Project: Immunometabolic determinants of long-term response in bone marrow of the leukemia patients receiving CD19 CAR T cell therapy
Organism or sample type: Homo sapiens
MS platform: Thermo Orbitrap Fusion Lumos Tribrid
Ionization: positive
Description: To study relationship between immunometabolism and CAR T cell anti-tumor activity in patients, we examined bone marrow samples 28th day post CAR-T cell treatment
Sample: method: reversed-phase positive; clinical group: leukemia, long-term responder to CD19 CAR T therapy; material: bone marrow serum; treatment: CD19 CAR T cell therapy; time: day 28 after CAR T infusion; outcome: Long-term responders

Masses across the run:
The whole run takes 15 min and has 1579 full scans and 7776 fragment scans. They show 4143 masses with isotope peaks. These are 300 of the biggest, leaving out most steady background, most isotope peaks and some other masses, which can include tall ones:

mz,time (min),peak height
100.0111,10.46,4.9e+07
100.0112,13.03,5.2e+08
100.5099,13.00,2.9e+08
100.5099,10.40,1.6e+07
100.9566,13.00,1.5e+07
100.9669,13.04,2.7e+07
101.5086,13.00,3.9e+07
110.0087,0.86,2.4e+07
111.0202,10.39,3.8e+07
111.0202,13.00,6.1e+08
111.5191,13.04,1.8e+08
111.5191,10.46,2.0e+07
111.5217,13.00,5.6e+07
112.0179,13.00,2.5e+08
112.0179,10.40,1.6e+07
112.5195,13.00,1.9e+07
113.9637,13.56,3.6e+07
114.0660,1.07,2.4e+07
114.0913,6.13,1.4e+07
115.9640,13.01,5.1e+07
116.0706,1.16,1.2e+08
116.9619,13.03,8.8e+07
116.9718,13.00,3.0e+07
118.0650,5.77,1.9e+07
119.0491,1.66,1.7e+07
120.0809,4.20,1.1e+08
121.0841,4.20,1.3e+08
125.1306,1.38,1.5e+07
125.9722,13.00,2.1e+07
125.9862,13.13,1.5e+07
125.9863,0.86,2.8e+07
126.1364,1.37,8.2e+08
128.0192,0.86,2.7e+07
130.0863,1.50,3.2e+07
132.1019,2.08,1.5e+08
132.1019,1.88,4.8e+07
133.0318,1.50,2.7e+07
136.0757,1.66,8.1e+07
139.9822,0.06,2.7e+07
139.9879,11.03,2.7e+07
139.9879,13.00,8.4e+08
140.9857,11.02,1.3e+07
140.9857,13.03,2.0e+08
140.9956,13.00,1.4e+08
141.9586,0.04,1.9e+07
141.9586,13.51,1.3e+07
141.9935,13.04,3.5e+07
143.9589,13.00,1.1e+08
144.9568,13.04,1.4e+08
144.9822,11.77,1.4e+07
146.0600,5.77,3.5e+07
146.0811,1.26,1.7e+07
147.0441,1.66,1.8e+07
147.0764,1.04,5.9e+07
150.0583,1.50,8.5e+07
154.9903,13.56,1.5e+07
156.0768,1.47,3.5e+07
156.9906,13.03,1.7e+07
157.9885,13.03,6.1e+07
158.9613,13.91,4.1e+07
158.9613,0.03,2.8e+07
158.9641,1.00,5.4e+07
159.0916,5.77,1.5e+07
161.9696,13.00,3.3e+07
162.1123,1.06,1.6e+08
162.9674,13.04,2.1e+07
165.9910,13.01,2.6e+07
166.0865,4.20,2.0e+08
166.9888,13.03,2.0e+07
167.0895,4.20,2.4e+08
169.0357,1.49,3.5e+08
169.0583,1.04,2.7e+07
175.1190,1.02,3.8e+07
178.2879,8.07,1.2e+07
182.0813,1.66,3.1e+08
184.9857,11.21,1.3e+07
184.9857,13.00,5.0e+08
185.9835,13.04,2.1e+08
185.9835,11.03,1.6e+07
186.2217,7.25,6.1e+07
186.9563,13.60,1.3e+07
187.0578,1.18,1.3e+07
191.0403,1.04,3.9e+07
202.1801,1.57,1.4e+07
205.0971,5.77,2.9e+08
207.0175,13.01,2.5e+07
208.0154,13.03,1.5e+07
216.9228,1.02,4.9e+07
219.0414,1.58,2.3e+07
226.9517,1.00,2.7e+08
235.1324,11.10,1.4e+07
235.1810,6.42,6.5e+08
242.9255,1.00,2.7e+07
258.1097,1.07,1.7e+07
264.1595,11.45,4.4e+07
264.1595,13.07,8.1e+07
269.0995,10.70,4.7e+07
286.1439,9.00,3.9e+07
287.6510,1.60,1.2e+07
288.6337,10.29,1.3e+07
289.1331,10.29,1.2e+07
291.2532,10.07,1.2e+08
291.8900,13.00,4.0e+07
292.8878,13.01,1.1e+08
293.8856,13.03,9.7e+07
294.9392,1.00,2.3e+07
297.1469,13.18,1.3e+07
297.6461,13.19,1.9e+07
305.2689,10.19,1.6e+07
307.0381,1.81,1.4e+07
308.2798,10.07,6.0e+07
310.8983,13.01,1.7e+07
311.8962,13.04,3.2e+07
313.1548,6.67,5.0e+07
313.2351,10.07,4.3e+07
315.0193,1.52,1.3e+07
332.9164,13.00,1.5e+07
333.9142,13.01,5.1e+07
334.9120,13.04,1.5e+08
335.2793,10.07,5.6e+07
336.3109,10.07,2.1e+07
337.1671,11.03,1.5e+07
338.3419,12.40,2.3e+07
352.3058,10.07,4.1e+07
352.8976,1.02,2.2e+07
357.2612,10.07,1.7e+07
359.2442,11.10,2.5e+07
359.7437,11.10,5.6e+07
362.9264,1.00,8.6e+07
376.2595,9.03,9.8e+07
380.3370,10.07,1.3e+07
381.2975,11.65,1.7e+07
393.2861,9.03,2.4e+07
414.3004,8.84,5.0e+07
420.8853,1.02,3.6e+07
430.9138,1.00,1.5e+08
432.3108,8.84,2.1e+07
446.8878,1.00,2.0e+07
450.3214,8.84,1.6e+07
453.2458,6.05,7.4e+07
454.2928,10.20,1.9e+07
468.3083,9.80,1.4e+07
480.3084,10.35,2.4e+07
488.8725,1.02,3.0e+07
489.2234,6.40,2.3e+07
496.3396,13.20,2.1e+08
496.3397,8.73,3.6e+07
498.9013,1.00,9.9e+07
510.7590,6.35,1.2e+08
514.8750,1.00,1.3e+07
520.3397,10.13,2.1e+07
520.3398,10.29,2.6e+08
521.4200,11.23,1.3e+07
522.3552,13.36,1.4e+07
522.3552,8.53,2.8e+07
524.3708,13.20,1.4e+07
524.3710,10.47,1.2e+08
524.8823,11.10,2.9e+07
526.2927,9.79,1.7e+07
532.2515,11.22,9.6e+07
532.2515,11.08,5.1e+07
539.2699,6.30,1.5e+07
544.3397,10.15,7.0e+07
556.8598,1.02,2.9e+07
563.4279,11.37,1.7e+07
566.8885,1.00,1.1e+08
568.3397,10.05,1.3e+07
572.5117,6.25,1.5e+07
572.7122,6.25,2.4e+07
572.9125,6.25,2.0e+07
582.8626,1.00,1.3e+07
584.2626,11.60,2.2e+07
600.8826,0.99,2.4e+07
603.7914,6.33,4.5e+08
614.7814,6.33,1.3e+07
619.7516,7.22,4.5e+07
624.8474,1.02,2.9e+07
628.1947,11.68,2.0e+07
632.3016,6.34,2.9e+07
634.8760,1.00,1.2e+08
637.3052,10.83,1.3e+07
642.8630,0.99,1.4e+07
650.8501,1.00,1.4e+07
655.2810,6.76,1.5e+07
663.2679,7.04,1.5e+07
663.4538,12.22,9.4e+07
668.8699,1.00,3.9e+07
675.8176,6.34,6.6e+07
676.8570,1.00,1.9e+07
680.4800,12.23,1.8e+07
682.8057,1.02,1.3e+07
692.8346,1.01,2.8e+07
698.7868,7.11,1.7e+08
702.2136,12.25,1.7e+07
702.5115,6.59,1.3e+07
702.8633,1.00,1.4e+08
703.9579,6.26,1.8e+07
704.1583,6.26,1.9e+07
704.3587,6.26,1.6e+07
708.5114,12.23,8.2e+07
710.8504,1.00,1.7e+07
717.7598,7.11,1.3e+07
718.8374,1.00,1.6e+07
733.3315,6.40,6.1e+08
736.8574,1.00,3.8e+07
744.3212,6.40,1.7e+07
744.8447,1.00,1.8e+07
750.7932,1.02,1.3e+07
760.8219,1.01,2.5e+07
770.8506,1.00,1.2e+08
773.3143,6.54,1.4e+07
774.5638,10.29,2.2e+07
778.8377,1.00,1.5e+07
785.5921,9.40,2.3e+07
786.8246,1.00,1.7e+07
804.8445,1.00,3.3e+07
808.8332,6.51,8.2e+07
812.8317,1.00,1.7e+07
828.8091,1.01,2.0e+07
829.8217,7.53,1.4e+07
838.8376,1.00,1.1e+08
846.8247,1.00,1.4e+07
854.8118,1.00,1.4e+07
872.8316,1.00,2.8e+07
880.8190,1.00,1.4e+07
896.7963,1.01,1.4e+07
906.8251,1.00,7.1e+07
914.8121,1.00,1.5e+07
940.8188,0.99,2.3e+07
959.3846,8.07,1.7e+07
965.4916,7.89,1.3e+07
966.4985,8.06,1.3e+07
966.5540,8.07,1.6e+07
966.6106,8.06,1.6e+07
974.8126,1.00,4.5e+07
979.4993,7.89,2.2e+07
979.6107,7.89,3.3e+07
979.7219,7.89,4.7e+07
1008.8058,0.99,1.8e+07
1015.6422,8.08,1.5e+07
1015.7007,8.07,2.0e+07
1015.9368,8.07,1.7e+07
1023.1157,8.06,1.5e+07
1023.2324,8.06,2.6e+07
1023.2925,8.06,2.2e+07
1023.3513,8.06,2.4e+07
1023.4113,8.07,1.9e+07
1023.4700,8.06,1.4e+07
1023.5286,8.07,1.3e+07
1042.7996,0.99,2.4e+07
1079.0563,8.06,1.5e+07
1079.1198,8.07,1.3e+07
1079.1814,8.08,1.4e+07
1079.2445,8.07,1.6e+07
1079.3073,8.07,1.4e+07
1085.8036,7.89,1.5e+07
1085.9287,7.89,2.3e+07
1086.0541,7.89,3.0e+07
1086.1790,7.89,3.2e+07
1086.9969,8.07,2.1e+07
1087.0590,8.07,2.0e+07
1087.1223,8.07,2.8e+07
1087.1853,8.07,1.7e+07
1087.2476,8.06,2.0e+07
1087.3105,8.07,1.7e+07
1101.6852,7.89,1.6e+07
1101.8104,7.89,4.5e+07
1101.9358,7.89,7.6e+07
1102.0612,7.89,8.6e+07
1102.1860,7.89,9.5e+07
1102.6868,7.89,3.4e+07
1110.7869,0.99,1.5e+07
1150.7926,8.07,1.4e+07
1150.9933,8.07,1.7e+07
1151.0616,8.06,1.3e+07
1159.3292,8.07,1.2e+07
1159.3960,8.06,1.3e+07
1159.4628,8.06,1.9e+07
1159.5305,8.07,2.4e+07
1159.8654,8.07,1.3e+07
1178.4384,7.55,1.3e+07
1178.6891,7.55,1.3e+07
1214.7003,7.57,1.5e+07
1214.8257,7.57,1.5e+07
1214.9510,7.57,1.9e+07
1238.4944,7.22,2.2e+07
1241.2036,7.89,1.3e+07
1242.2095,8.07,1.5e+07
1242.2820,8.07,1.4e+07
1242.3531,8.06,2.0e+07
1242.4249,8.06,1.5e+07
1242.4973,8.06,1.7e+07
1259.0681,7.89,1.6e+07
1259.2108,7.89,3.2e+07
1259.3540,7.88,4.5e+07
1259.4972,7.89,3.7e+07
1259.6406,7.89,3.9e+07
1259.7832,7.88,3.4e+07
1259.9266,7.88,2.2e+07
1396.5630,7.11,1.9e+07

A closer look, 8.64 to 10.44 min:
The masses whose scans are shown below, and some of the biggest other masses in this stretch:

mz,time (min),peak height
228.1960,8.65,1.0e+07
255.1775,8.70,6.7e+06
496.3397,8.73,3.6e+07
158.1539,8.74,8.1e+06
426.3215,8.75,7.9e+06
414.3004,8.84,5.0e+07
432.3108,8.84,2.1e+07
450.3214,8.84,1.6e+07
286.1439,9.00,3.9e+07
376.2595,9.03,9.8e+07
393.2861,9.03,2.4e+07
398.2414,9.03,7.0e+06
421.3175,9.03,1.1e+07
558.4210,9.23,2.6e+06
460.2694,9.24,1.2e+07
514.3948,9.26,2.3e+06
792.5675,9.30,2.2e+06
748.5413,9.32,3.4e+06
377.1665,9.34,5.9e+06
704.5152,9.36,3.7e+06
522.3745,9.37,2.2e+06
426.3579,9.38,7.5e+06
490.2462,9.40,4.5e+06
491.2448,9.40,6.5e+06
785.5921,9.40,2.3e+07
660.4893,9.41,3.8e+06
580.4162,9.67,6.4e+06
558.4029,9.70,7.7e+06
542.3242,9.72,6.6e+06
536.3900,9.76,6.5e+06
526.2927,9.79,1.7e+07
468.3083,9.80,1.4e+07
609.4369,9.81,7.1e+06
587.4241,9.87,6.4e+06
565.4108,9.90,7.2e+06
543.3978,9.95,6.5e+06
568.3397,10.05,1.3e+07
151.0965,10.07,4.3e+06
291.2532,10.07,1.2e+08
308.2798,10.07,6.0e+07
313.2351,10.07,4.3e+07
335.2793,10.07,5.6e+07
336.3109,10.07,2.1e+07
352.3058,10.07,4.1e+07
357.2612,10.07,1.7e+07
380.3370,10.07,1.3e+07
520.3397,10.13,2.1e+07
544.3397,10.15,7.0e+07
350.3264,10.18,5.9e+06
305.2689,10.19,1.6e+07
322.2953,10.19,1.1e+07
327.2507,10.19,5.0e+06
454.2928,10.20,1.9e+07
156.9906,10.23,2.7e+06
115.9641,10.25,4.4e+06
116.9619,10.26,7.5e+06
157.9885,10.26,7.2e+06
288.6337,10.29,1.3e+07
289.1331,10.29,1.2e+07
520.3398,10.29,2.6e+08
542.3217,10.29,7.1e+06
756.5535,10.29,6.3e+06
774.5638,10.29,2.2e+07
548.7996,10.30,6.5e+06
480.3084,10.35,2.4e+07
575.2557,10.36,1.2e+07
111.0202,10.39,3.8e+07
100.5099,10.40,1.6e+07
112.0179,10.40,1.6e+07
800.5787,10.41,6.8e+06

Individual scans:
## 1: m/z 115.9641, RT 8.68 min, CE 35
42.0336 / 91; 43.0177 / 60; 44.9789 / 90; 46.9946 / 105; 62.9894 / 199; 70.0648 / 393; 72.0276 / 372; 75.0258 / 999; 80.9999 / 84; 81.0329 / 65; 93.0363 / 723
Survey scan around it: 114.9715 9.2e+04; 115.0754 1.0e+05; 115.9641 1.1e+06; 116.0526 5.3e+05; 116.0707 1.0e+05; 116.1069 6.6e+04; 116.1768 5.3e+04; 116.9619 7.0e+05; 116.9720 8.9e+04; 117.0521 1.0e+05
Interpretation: No formula scored well. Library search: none.

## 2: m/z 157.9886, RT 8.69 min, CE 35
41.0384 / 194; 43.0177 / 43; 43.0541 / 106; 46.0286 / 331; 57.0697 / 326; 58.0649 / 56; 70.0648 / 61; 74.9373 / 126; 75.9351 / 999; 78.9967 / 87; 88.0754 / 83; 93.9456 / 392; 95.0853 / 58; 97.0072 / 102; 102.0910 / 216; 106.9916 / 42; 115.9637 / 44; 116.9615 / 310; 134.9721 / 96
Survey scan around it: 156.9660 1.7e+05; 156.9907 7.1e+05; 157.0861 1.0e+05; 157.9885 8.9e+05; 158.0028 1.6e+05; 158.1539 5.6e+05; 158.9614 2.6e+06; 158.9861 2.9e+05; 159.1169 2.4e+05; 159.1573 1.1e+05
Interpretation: Reads as inorganic or metal-containing ion. A better scan would help confirm this. (p = 0.78)

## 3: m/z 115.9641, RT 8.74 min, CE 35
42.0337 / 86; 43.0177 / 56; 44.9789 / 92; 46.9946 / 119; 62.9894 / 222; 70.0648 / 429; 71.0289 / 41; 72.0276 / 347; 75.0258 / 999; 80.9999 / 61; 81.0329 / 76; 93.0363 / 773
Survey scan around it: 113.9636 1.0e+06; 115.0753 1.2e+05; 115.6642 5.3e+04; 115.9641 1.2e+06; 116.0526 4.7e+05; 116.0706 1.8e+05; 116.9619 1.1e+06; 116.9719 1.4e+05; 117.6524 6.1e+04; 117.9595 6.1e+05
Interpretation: No formula scored well. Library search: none.

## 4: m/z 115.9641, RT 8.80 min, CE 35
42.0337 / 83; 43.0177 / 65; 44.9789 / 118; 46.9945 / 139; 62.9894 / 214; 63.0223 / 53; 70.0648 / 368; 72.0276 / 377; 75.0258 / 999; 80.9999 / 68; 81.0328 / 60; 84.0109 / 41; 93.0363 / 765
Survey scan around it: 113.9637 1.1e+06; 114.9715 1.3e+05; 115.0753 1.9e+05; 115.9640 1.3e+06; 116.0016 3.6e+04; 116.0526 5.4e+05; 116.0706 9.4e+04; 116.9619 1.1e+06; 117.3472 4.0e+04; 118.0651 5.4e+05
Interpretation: No formula scored well. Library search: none.

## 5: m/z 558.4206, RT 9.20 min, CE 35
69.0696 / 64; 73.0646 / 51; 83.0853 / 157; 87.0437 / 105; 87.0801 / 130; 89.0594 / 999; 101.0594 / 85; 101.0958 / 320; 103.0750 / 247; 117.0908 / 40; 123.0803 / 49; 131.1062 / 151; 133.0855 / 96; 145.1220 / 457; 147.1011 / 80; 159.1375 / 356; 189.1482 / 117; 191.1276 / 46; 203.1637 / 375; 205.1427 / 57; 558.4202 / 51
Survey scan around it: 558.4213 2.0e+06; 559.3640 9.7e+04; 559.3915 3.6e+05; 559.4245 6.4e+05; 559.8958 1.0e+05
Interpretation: Likely formula C27H56O10 ([M+NH4]+, ion C27H60NO10+). (p = 0.90).
Fragment ions:
- m/z 69.0696 C5H9+
- m/z 73.0646 C4H9O+
- m/z 83.0853 C6H11+
- m/z 87.0437 C4H7O2+
- m/z 87.0801 C5H11O+
- m/z 89.0594 C4H9O2+
- m/z 101.0594 C5H9O2+
- m/z 101.0958 C6H13O+
- m/z 103.0750 C5H11O2+
- m/z 117.0908 C6H13O2+
- m/z 123.0803 C8H11O+
- m/z 131.1062 C7H15O2+
- m/z 133.0855 C6H13O3+
- m/z 145.1220 C8H17O2+
- m/z 147.1011 C7H15O3+
- m/z 159.1375 C9H19O2+
- m/z 189.1482 C10H21O3+
- m/z 191.1276 C9H19O4+
- m/z 203.1637 C11H23O3+
- m/z 205.1427 C10H21O4+
- m/z 558.4202 C27H60NO10+ precursor
Ranked candidates for C27H56O10 [M+NH4]+:
- CCCCCOCCOCCOCCOCCOCCOCCOCCOCCOCCOCCCC 11%
- other 89%

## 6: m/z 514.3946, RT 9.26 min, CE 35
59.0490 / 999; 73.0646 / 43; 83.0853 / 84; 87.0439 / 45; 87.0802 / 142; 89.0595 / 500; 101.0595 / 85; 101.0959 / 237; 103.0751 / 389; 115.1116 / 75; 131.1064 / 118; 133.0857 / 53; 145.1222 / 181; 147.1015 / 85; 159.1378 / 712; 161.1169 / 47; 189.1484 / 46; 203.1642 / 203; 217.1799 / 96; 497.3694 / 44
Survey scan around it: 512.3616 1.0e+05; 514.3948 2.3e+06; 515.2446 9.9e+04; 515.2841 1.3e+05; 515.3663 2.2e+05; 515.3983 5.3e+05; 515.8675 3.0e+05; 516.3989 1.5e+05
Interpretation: Ion formula probably C25H56NO9+. (p = 0.58).
Fragment ions:
- m/z 59.0490 C3H7O+
- m/z 73.0646 C4H9O+
- m/z 83.0853 C6H11+
- m/z 87.0439 C4H7O2+
- m/z 87.0802 C5H11O+
- m/z 89.0595 C4H9O2+
- m/z 101.0595 C5H9O2+
- m/z 101.0959 C6H13O+
- m/z 103.0751 C5H11O2+
- m/z 115.1116 C7H15O+
- m/z 131.1064 C7H15O2+
- m/z 133.0857 C6H13O3+
- m/z 145.1222 C8H17O2+
- m/z 147.1015 C7H15O3+
- m/z 159.1378 C9H19O2+
- m/z 161.1169 C8H17O3+
- m/z 189.1484 C10H21O3+
- m/z 203.1642 C11H23O3+
- m/z 217.1799 C12H25O3+

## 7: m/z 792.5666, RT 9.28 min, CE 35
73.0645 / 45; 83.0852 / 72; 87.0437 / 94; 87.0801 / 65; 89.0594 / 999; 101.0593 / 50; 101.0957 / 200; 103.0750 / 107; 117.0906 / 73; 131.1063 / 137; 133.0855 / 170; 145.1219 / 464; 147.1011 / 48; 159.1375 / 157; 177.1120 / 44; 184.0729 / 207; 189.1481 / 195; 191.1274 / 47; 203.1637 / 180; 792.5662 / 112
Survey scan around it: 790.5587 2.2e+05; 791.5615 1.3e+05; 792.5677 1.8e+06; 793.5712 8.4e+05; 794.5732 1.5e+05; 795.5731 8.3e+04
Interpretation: By mass alone: 159.1375 C9H19O2+, 145.1219 C8H17O2+, 133.0855 C6H13O3+, 131.1063 C7H15O2+, 117.0906 C6H13O2+, 103.0750 C5H11O2+, 101.0957 C6H13O+, 101.0593 C5H9O2+, 89.0594 C4H9O2+, 87.0801 C5H11O+, 87.0437 C4H7O2+, 83.0852 C6H11+. Possible markers: 133.0855 (polyethylene glycol unit), 89.0594 (polyethylene glycol unit). No formula scored well. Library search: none.

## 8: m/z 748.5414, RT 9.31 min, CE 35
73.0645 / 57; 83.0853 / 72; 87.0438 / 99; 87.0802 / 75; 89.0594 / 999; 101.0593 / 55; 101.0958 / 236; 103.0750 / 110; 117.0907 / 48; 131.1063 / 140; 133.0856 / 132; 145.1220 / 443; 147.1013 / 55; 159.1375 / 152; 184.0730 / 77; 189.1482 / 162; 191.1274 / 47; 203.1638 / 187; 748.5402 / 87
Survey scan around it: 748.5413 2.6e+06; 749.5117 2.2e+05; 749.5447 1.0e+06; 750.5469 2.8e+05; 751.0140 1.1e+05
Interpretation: Likely formula C36H74O14 ([M+NH4]+, ion C36H78NO14+). (p = 0.81).
Fragment ions:
- m/z 73.0645 C4H9O+
- m/z 83.0853 C6H11+
- m/z 87.0438 C4H7O2+
- m/z 87.0802 C5H11O+
- m/z 89.0594 C4H9O2+
- m/z 101.0593 C5H9O2+
- m/z 101.0958 C6H13O+
- m/z 103.0750 C5H11O2+
- m/z 117.0907 C6H13O2+
- m/z 131.1063 C7H15O2+
- m/z 133.0856 C6H13O3+
- m/z 145.1220 C8H17O2+
- m/z 147.1013 C7H15O3+
- m/z 159.1375 C9H19O2+
- m/z 189.1482 C10H21O3+
- m/z 191.1274 C9H19O4+
- m/z 203.1638 C11H23O3+
- m/z 748.5402 C36H78NO14+ precursor

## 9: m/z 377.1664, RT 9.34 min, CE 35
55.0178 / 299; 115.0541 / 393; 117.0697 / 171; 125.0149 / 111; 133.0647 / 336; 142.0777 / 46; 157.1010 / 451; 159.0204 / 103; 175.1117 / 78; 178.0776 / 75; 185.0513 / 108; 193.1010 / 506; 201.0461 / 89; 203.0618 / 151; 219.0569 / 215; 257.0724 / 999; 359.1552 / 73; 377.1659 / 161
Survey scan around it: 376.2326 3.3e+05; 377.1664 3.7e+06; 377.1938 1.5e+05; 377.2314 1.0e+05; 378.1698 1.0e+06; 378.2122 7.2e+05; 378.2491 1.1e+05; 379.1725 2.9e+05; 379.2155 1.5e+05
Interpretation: Ion formula probably C24H26O2P+.

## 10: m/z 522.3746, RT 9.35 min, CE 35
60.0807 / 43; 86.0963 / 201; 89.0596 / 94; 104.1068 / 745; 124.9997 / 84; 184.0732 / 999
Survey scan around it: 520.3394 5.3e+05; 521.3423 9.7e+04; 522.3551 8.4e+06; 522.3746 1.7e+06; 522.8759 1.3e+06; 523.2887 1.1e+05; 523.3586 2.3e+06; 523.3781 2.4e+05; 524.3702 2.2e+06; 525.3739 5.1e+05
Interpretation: By mass alone: 104.1068 C5H14NO+, 89.0596 C4H9O2+, 86.0963 C5H12N+. Possible markers: 104.1068 (choline). No formula scored well. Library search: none. The spectrum may be mixed.

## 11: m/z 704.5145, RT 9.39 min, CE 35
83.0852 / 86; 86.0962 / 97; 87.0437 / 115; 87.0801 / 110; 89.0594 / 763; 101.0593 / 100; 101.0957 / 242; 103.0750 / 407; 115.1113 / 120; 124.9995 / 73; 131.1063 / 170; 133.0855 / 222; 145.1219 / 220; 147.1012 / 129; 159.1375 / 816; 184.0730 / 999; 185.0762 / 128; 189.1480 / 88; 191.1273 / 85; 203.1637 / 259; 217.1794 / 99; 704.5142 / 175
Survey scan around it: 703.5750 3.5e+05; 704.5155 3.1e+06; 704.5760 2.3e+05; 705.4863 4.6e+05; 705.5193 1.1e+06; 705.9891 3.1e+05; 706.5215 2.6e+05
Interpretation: By mass alone: 159.1375 C9H19O2+, 147.1012 C7H15O3+, 145.1219 C8H17O2+, 133.0855 C6H13O3+, 131.1063 C7H15O2+, 115.1113 C7H15O+, 103.0750 C5H11O2+, 101.0957 C6H13O+, 101.0593 C5H9O2+, 89.0594 C4H9O2+, 87.0801 C5H11O+, 87.0437 C4H7O2+, 86.0962 C5H12N+, 83.0852 C6H11+. Possible markers: 133.0855 (polyethylene glycol unit), 89.0594 (polyethylene glycol unit). No formula scored well. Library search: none.

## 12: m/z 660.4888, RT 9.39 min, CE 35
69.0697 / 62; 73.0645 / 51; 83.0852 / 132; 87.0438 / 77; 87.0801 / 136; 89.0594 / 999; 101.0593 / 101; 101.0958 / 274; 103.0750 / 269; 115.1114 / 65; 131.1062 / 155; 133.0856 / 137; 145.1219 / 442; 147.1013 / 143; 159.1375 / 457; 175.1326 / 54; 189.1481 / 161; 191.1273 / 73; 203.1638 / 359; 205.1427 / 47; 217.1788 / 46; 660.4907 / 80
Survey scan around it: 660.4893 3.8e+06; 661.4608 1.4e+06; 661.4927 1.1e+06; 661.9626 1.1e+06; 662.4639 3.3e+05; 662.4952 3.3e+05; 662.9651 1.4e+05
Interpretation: Tentatively CCCCCCCCOCCCCOCCOCCOCCOCCOCCOCCOCCOCCOCCOCCO or a related isomer (C32H66O12, [M+NH4]+). (p = 0.51).
Fragment ions:
- m/z 69.0697 C5H9+
- m/z 73.0645 C4H9O+
- m/z 83.0852 C6H11+
- m/z 87.0438 C4H7O2+
- m/z 87.0801 C5H11O+
- m/z 89.0594 C4H9O2+
- m/z 101.0593 C5H9O2+
- m/z 101.0958 C6H13O+
- m/z 103.0750 C5H11O2+
- m/z 115.1114 C7H15O+
- m/z 131.1062 C7H15O2+
- m/z 133.0856 C6H13O3+
- m/z 145.1219 C8H17O2+
- m/z 147.1013 C7H15O3+
- m/z 159.1375 C9H19O2+
- m/z 175.1326 C9H19O3+
- m/z 189.1481 C10H21O3+
- m/z 191.1273 C9H19O4+
- m/z 203.1638 C11H23O3+
- m/z 205.1427 C10H21O4+
- m/z 217.1788 C12H25O3+
- m/z 660.4907 C32H70NO12+ precursor

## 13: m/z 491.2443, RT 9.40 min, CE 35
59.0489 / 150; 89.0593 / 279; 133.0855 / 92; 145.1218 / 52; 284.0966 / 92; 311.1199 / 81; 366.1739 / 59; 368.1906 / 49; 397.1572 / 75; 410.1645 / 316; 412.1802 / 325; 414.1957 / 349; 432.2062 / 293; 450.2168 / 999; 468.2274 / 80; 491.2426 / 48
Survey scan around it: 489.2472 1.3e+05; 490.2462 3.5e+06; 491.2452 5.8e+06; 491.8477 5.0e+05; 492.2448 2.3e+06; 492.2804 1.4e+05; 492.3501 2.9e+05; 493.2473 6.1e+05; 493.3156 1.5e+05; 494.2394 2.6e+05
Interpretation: By mass alone: 145.1218 C8H17O2+, 133.0855 C6H13O3+, 89.0593 C4H9O2+, 59.0489 C3H7O+. Possible markers: 89.0593 (polyethylene glycol unit). Formula candidates: C18H39N2O13+, score 0.27. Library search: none.

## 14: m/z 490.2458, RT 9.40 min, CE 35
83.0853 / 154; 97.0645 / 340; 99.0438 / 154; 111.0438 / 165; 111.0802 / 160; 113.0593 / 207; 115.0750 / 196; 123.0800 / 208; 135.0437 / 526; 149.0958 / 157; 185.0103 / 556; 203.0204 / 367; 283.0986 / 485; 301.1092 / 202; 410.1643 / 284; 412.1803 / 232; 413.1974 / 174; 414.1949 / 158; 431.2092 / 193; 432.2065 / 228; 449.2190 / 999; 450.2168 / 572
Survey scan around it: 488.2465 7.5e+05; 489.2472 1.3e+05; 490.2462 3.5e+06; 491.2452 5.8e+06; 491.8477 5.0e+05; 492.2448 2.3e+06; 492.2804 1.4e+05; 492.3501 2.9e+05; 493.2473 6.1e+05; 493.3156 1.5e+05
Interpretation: By mass alone: 149.0958 C10H13O+, 123.0800 C8H11O+, 115.0750 C6H11O2+, 113.0593 C6H9O2+, 111.0802 C7H11O+, 111.0438 C6H7O2+, 99.0438 C5H7O2+, 97.0645 C6H9O+, 83.0853 C6H11+. No formula scored well. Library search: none.

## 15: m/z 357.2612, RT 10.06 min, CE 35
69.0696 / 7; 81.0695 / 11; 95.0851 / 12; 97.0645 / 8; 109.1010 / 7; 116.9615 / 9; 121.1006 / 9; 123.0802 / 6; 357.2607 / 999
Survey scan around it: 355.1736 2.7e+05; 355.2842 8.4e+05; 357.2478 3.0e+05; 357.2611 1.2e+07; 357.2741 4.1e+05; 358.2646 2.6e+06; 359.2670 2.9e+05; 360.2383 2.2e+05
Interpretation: Tentatively 2-[2-[2-(2-decoxyethoxy)ethoxy]ethoxy]ethanol, CCCCCCCCCCOCCOCCOCCOCCO or a related isomer (C18H38O5, [M+Na]+). (p = 0.56). Class: Organooxygen compounds. Another ion of the same compound would help confirm this.
Fragment ions:
- m/z 69.0696 C5H9+
- m/z 81.0695 C6H9+
- m/z 95.0851 C7H11+
- m/z 97.0645 C6H9O+
- m/z 109.1010 C8H13+
- m/z 121.1006 C9H13+
- m/z 123.0802 C8H11O+
- m/z 357.2607 C18H38NaO5+ precursor

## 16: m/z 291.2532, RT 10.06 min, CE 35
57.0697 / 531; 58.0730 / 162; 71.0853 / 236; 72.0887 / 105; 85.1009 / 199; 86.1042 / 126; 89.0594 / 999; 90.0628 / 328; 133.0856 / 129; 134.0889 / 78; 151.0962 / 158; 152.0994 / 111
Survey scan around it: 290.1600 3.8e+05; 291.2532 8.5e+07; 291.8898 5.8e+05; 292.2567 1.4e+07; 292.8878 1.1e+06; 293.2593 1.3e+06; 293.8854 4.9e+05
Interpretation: Tentatively 2-[2-(2-decoxyethoxy)ethoxy]ethanol, CCCCCCCCCCOCCOCCOCCO or a related isomer (C16H34O4, [M+H]+). (p = 0.52). Class: Organooxygen compounds.
Fragment ions:
- m/z 57.0697 C4H9+
- m/z 71.0853 C5H11+
- m/z 85.1009 C6H13+
- m/z 151.0962 C6H15O4+ (loss of C10H20)
Ranked candidates for C16H34O4 [M+H]+:
- 2-[2-(2-decoxyethoxy)ethoxy]ethanol, CCCCCCCCCCOCCOCCOCCO 45%
- 2-[2-(2-decan-2-yloxyethoxy)ethoxy]ethanol, CCCCCCCCC(C)OCCOCCOCCO 4%
- other 51%

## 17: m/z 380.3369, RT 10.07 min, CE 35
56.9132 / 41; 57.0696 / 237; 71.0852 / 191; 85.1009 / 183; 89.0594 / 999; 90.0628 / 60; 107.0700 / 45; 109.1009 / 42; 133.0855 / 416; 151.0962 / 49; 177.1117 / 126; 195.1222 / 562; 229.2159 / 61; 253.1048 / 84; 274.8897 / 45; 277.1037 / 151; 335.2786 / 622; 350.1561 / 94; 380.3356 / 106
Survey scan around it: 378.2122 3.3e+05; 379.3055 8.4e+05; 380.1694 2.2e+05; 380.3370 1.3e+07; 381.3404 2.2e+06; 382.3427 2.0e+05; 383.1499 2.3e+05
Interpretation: Likely 3,6,9,12-Tetraoxatetracosan-1-ol, CCCCCCCCCCCCOCCOCCOCCOCCO or a close isomer (C20H42O5, [M+NH4]+). (p = 0.77). Class: Organooxygen compounds.
Fragment ions:
- m/z 57.0696 C4H9+
- m/z 71.0852 C5H11+
- m/z 85.1009 C6H13+
- m/z 107.0700 C4H11O3+
- m/z 109.1009 C8H13+
- m/z 151.0962 C6H15O4+
- m/z 195.1222 C8H19O5+ (loss of C12H27N)
- m/z 335.2786 C18H39O5+ (loss of C2H7N)
- m/z 380.3356 C20H46NO5+ precursor

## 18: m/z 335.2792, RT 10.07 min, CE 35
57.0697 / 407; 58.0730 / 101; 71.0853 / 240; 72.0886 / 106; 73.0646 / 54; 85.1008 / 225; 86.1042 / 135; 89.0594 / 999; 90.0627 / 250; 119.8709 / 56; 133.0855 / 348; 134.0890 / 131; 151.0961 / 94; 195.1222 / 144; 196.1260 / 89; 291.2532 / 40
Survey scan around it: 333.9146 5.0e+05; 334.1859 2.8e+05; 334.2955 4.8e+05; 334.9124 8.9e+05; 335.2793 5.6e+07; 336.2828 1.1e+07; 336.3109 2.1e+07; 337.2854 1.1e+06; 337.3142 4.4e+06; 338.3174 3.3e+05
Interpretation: Appears at about the same time as scan 15, and together they fit one molecule, C18H38O5, as [M+Na]+ there and [M+H]+ here. Tentatively 2-[2-[2-(2-decoxyethoxy)ethoxy]ethoxy]ethanol, CCCCCCCCCCOCCOCCOCCOCCO or a related isomer (C18H38O5, [M+H]+). (p = 0.52).
Fragment ions:
- m/z 57.0697 C4H9+
- m/z 71.0853 C5H11+
- m/z 73.0646 C4H9O+
- m/z 85.1008 C6H13+
- m/z 151.0961 C6H15O4+ (loss of C12H24O)
- m/z 195.1222 C8H19O5+ (loss of C10H20)
Ranked candidates for C18H38O5 [M+H]+:
- 2-[2-[2-(2-decoxyethoxy)ethoxy]ethoxy]ethanol, CCCCCCCCCCOCCOCCOCCOCCO 38%
- other 62%

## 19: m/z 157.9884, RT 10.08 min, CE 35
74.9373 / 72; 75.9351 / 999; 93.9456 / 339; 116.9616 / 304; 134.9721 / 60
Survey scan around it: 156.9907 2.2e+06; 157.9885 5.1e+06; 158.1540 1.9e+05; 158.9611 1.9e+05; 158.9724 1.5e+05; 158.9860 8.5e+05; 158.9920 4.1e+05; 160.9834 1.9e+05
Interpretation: Reads as inorganic or metal-containing ion. (p = 0.80)

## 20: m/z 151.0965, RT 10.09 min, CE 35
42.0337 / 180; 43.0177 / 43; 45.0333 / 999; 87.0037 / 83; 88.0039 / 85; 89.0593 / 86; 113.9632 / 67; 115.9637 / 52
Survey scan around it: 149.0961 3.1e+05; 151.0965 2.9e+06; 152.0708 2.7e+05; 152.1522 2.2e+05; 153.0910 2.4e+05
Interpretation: Comes out with scan 16, which has this ion among its fragments, so it may be a piece formed before the scan. Without that clue: [M+H]+ of C6H14O4; best candidate, uncertain: Triethylene glycol, OCCOCCOCCO. The call may need more than this one scan. (p = 0.51).
Fragment ions:
- m/z 43.0177 C2H3O+
- m/z 45.0333 C2H5O+ (loss of C4H10O3)
- m/z 89.0593 C4H9O2+ (loss of C2H6O2)
Ranked candidates for C6H14O4 [M+H]+:
- Triethylene glycol, OCCOCCOCCO 51%
- other 49%

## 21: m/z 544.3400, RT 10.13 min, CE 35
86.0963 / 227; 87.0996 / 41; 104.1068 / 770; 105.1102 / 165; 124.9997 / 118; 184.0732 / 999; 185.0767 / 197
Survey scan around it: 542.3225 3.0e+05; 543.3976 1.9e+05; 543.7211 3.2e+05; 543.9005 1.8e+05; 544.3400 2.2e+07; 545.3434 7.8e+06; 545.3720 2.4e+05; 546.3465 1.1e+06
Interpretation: Fragments are those of a lysophosphatidylcholine. Mass fits LPC 20:4, C28H50NO7P, as [M+H]+. Double-bond position and branching are not determined.
Fragment ions:
- m/z 86.0963 C5H12N+
- m/z 104.1068 C5H14NO+
- m/z 124.9997 C2H6O4P+
- m/z 184.0732 C5H15NO4P+

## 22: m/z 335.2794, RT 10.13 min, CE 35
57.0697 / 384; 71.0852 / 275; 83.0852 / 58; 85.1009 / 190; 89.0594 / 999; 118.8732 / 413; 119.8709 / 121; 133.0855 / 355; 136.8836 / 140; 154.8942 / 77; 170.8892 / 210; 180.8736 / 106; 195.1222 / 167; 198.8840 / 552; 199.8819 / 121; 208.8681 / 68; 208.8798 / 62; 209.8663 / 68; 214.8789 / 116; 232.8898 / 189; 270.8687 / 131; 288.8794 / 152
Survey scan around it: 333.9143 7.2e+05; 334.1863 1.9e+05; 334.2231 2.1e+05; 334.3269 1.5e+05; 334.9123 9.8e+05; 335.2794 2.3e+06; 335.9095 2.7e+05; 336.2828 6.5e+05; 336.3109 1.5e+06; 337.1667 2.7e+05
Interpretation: Elutes with scan 15, and the two masses fit one molecule, C18H38O5, as [M+Na]+ there and [M+H]+ here. So this ion is probably C18H39O5+.
Fragment ions:
- m/z 57.0697 C4H9+
- m/z 71.0852 C5H11+
- m/z 83.0852 C6H11+
- m/z 85.1009 C6H13+
- m/z 195.1222 C8H19O5+ (loss of C10H20)
Ranked candidates for C18H38O5 [M+H]+:
- 2-[2-[2-(2-decoxyethoxy)ethoxy]ethoxy]ethanol, CCCCCCCCCCOCCOCCOCCOCCO 49%
- other 51%

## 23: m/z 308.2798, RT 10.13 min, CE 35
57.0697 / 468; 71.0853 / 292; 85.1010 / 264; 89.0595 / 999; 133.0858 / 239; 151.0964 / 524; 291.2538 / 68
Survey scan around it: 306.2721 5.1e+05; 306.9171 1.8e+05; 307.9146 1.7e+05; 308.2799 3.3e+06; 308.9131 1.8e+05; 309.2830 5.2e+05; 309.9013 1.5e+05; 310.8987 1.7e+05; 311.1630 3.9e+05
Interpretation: Elutes with scan 16, and the two masses fit one molecule, C16H34O4, as [M+H]+ there and [M+NH4]+ here. That would make the ion C16H38NO4+.
Fragment ions:
- m/z 57.0697 C4H9+
- m/z 71.0853 C5H11+
- m/z 85.1010 C6H13+
- m/z 151.0964 C6H15O4+ (loss of C10H23N)
Ranked candidates for C16H34O4 [M+NH4]+:
- 2-[2-(2-decoxyethoxy)ethoxy]ethanol, CCCCCCCCCCOCCOCCOCCO 49%
- 2-[2-[2-(8-methylnonoxy)ethoxy]ethoxy]ethanol, CC(C)CCCCCCCOCCOCCOCCO 14%
- 2-[2-[2-(3-methylnonoxy)ethoxy]ethoxy]ethanol, CCCCCCC(C)CCOCCOCCOCCO 6%
- 2-[2-[2-(7-methylnonoxy)ethoxy]ethoxy]ethanol, CCC(C)CCCCCCOCCOCCOCCO 4%
- other 27%

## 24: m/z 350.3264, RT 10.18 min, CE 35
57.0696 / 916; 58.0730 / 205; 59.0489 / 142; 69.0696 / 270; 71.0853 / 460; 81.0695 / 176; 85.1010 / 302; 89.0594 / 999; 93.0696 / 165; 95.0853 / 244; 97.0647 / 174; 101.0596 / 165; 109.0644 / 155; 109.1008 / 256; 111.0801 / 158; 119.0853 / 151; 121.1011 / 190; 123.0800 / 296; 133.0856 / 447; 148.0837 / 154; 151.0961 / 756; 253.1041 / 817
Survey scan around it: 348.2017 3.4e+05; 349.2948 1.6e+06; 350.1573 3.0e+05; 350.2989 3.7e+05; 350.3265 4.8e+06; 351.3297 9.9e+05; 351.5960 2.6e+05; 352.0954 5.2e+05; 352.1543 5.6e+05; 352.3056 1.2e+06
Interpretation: Tentatively 2-[2-(2-tridecoxyethoxy)ethoxy]ethanol, CCCCCCCCCCCCCOCCOCCOCCO or a related isomer (C19H40O4, [M+NH4]+). (p = 0.51).
Fragment ions:
- m/z 57.0696 C4H9+
- m/z 59.0489 C3H7O+
- m/z 69.0696 C5H9+
- m/z 71.0853 C5H11+
- m/z 81.0695 C6H9+
- m/z 85.1010 C6H13+
- m/z 93.0696 C7H9+
- m/z 95.0853 C7H11+
- m/z 97.0647 C6H9O+
- m/z 101.0596 C5H9O2+
- m/z 109.0644 C7H9O+
- m/z 109.1008 C8H13+
- m/z 111.0801 C7H11O+
- m/z 119.0853 C9H11+
- m/z 121.1011 C9H13+
- m/z 123.0800 C8H11O+
- m/z 151.0961 C6H15O4+ (loss of C13H29N)
Ranked candidates for C19H40O4 [M+NH4]+:
- 2-[2-(2-tridecoxyethoxy)ethoxy]ethanol, CCCCCCCCCCCCCOCCOCCOCCO 36%
- 2-[2-[2-(11-methyldodecoxy)ethoxy]ethoxy]ethanol, CC(C)CCCCCCCCCCOCCOCCOCCO 4%
- other 60%

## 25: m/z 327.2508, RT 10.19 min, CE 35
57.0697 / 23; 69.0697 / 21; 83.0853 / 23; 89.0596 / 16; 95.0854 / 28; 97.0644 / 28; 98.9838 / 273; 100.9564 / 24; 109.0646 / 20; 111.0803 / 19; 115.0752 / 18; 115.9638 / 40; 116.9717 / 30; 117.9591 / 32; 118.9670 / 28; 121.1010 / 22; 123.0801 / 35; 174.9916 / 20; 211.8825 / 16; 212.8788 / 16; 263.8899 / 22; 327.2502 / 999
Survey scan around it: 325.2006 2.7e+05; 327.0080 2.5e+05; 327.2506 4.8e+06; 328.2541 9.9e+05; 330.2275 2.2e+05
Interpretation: Composition C17H36NaO4+; not identified further. Another ion of the same compound would help confirm this.

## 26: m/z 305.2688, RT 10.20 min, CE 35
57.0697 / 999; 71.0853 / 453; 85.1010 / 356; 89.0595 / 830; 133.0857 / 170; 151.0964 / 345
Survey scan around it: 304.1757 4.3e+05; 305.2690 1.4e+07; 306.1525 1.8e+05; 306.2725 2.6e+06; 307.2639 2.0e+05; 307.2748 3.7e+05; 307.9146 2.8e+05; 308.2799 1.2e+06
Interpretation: Elutes with scan 25, and the two masses fit one molecule, C17H36O4, as [M+Na]+ there and [M+H]+ here. Tentatively 2-[2-(2-undecoxyethoxy)ethoxy]ethanol, CCCCCCCCCCCOCCOCCOCCO or a related isomer (C17H36O4, [M+H]+). (p = 0.52).
Fragment ions:
- m/z 57.0697 C4H9+
- m/z 71.0853 C5H11+
- m/z 85.1010 C6H13+
- m/z 151.0964 C6H15O4+ (loss of C11H22)
Ranked candidates for C17H36O4 [M+H]+:
- 2-[2-(2-undecoxyethoxy)ethoxy]ethanol, CCCCCCCCCCCOCCOCCOCCO 43%
- 2-[2-[2-(2-methyldecoxy)ethoxy]ethoxy]ethanol, CCCCCCCCC(C)COCCOCCOCCO 4%
- other 53%

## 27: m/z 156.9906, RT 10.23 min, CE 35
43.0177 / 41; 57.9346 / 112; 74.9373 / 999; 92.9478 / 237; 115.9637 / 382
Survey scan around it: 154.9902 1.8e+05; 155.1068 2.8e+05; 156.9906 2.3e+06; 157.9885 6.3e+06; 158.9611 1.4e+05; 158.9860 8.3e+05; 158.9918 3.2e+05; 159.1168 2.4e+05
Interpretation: Reads as inorganic or metal-containing ion. (p = 0.80)

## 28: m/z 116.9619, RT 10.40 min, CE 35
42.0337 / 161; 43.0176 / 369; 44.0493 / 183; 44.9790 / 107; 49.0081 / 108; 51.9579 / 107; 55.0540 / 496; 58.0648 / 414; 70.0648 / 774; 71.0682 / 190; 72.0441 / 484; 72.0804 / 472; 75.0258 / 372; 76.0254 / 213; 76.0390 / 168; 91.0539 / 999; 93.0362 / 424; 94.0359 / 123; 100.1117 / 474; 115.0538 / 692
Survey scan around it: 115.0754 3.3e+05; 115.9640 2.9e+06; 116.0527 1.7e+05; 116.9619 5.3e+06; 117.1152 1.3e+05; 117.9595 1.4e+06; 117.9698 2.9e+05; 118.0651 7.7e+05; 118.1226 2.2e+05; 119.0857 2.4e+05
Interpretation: No formula scored well. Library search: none.

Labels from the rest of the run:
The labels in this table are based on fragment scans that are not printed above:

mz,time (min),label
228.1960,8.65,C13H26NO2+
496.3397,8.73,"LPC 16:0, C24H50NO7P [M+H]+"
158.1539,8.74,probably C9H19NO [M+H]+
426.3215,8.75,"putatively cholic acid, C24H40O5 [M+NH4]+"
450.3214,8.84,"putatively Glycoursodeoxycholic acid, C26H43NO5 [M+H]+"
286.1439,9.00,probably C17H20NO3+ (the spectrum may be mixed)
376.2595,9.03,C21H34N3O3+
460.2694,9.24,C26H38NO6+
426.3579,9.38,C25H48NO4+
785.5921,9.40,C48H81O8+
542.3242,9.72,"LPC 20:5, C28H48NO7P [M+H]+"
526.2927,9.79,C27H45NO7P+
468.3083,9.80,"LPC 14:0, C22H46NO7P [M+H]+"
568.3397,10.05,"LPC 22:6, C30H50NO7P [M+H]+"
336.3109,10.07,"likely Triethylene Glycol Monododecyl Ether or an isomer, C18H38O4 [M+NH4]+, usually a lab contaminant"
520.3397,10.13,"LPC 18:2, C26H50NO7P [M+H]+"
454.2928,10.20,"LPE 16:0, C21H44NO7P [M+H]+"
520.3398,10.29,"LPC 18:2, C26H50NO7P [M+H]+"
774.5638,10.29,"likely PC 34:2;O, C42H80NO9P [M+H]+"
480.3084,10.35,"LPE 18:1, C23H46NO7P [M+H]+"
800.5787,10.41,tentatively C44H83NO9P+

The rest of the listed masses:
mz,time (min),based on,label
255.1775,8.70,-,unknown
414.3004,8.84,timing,probably [M+H-2H2O]+ of the molecule that gives 450.3214 (putatively Glycoursodeoxycholic acid)
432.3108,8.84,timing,probably [M+H-H2O]+ of the molecule that gives 450.3214 (putatively Glycoursodeoxycholic acid)
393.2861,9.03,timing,probably [M+NH4]+ of the molecule that gives 376.2595 (C21H33N3O3)
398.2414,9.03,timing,probably [M+Na]+ of the molecule that gives 376.2595 (C21H33N3O3)
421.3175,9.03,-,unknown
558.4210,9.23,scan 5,probably C27H56O10 [M+NH4]+
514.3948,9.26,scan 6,tentatively C25H56NO9+
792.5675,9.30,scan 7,unknown
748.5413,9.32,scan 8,probably C36H74O14 [M+NH4]+
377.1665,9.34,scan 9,tentatively C24H26O2P+
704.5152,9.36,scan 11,unknown
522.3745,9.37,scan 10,unknown
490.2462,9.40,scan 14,unknown
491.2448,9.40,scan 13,unknown
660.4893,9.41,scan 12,"tentatively CCCCCCCCOCCCCOCCOCCOCCOCCOCCOCCOCCOCCOCCOCCO or an isomer, C32H66O12 [M+NH4]+, usually a lab contaminant"
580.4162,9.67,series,"probably a PEG-type polymer or detergent, in a series with steps of C2H4O"
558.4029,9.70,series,"probably a PEG-type polymer or detergent, in a series with steps of C2H4O"
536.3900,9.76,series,"probably a PEG-type polymer or detergent, in a series with steps of C2H4O"
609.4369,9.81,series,"probably a PEG-type polymer or detergent, in a series with steps of C2H4O"
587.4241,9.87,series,"probably a PEG-type polymer or detergent, in a series with steps of C2H4O"
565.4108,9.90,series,"probably a PEG-type polymer or detergent, in a series with steps of C2H4O"
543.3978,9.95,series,"probably a PEG-type polymer or detergent, in a series with steps of C2H4O"
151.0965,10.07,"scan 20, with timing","tentatively Triethylene glycol, C6H14O4 [M+H]+, usually a lab contaminant, though it may just be an in-source fragment of the molecule that gives 291.2532 (tentatively 2-[2-(2-decoxyethoxy)ethoxy]ethanol or an isomer), usually a lab contaminant"
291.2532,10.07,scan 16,"tentatively 2-[2-(2-decoxyethoxy)ethoxy]ethanol or an isomer, C16H34O4 [M+H]+, usually a lab contaminant"
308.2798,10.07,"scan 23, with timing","probably [M+NH4]+ of the molecule that gives 291.2532 (tentatively 2-[2-(2-decoxyethoxy)ethoxy]ethanol or an isomer), usually a lab contaminant"
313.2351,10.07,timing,"probably [M+Na]+ of the molecule that gives 291.2532 (tentatively 2-[2-(2-decoxyethoxy)ethoxy]ethanol or an isomer), usually a lab contaminant"
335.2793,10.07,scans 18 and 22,"tentatively 2-[2-[2-(2-decoxyethoxy)ethoxy]ethoxy]ethanol or an isomer, C18H38O5 [M+H]+, usually a lab contaminant"
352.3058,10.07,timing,"probably [M+NH4]+ of the molecule that gives 335.2793 (C18H38O5), usually a lab contaminant"
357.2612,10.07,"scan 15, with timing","probably [M+Na]+ of the molecule that gives 335.2793 (C18H38O5), usually a lab contaminant"
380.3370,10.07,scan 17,"likely 3,6,9,12-Tetraoxatetracosan-1-ol or an isomer, C20H42O5 [M+NH4]+, usually a lab contaminant"
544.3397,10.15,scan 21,"LPC 20:4, C28H50NO7P [M+H]+"
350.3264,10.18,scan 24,"tentatively 2-[2-(2-tridecoxyethoxy)ethoxy]ethanol or an isomer, C19H40O4 [M+NH4]+, usually a lab contaminant"
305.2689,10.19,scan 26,"tentatively 2-[2-(2-undecoxyethoxy)ethoxy]ethanol or an isomer, C17H36O4 [M+H]+, usually a lab contaminant"
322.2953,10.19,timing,"probably [M+NH4]+ of the molecule that gives 305.2689 (tentatively 2-[2-(2-undecoxyethoxy)ethoxy]ethanol or an isomer), usually a lab contaminant"
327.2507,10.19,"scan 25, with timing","probably [M+Na]+ of the molecule that gives 305.2689 (tentatively 2-[2-(2-undecoxyethoxy)ethoxy]ethanol or an isomer), usually a lab contaminant"
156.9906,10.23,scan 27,probably an inorganic or metal-containing ion
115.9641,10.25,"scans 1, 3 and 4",unknown
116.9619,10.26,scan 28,unknown
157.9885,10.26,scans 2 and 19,probably an inorganic or metal-containing ion
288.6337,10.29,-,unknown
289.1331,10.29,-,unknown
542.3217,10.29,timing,probably [M+Na]+ of the molecule that gives 520.3398 (LPC 18:2)
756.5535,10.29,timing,probably [M+H-H2O]+ of the molecule that gives 774.5638 (likely PC 34:2;O)
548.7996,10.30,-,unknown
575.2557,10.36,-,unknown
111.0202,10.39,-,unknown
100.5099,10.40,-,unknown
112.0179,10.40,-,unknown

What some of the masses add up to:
- At 8.84 min, 3 masses probably come from one molecule, putatively Glycoursodeoxycholic acid (C26H43NO5): 450.3214 [M+H]+, 432.3108 [M+H-H2O]+ and 414.3004 [M+H-2H2O]+.
- At 9.03 min, 3 masses probably come from one molecule, C21H33N3O3: 376.2595 [M+H]+, 398.2414 [M+Na]+ and 393.2861 [M+NH4]+.
- At 10.07 min, 3 masses probably come from one molecule, tentatively 2-[2-(2-decoxyethoxy)ethoxy]ethanol or an isomer (C16H34O4), usually a lab contaminant: 291.2532 [M+H]+, 313.2351 [M+Na]+ and 308.2798 [M+NH4]+.
- At 10.07 min, 3 masses probably come from one molecule, tentatively 2-[2-[2-(2-decoxyethoxy)ethoxy]ethoxy]ethanol or an isomer (C18H38O5), usually a lab contaminant: 335.2793 [M+H]+, 357.2612 [M+Na]+ and 352.3058 [M+NH4]+.
- At 10.19 min, 3 masses probably come from one molecule, tentatively 2-[2-(2-undecoxyethoxy)ethoxy]ethanol or an isomer (C17H36O4), usually a lab contaminant: 305.2689 [M+H]+, 327.2507 [M+Na]+ and 322.2953 [M+NH4]+.
- At 10.29 min, 2 masses probably come from one molecule, LPC 18:2 (C26H50NO7P): 520.3398 [M+H]+ and 542.3217 [M+Na]+.
- At 10.29 min, 2 masses probably come from one molecule, likely PC 34:2;O (C42H80NO9P): 774.5638 [M+H]+ and 756.5535 [M+H-H2O]+.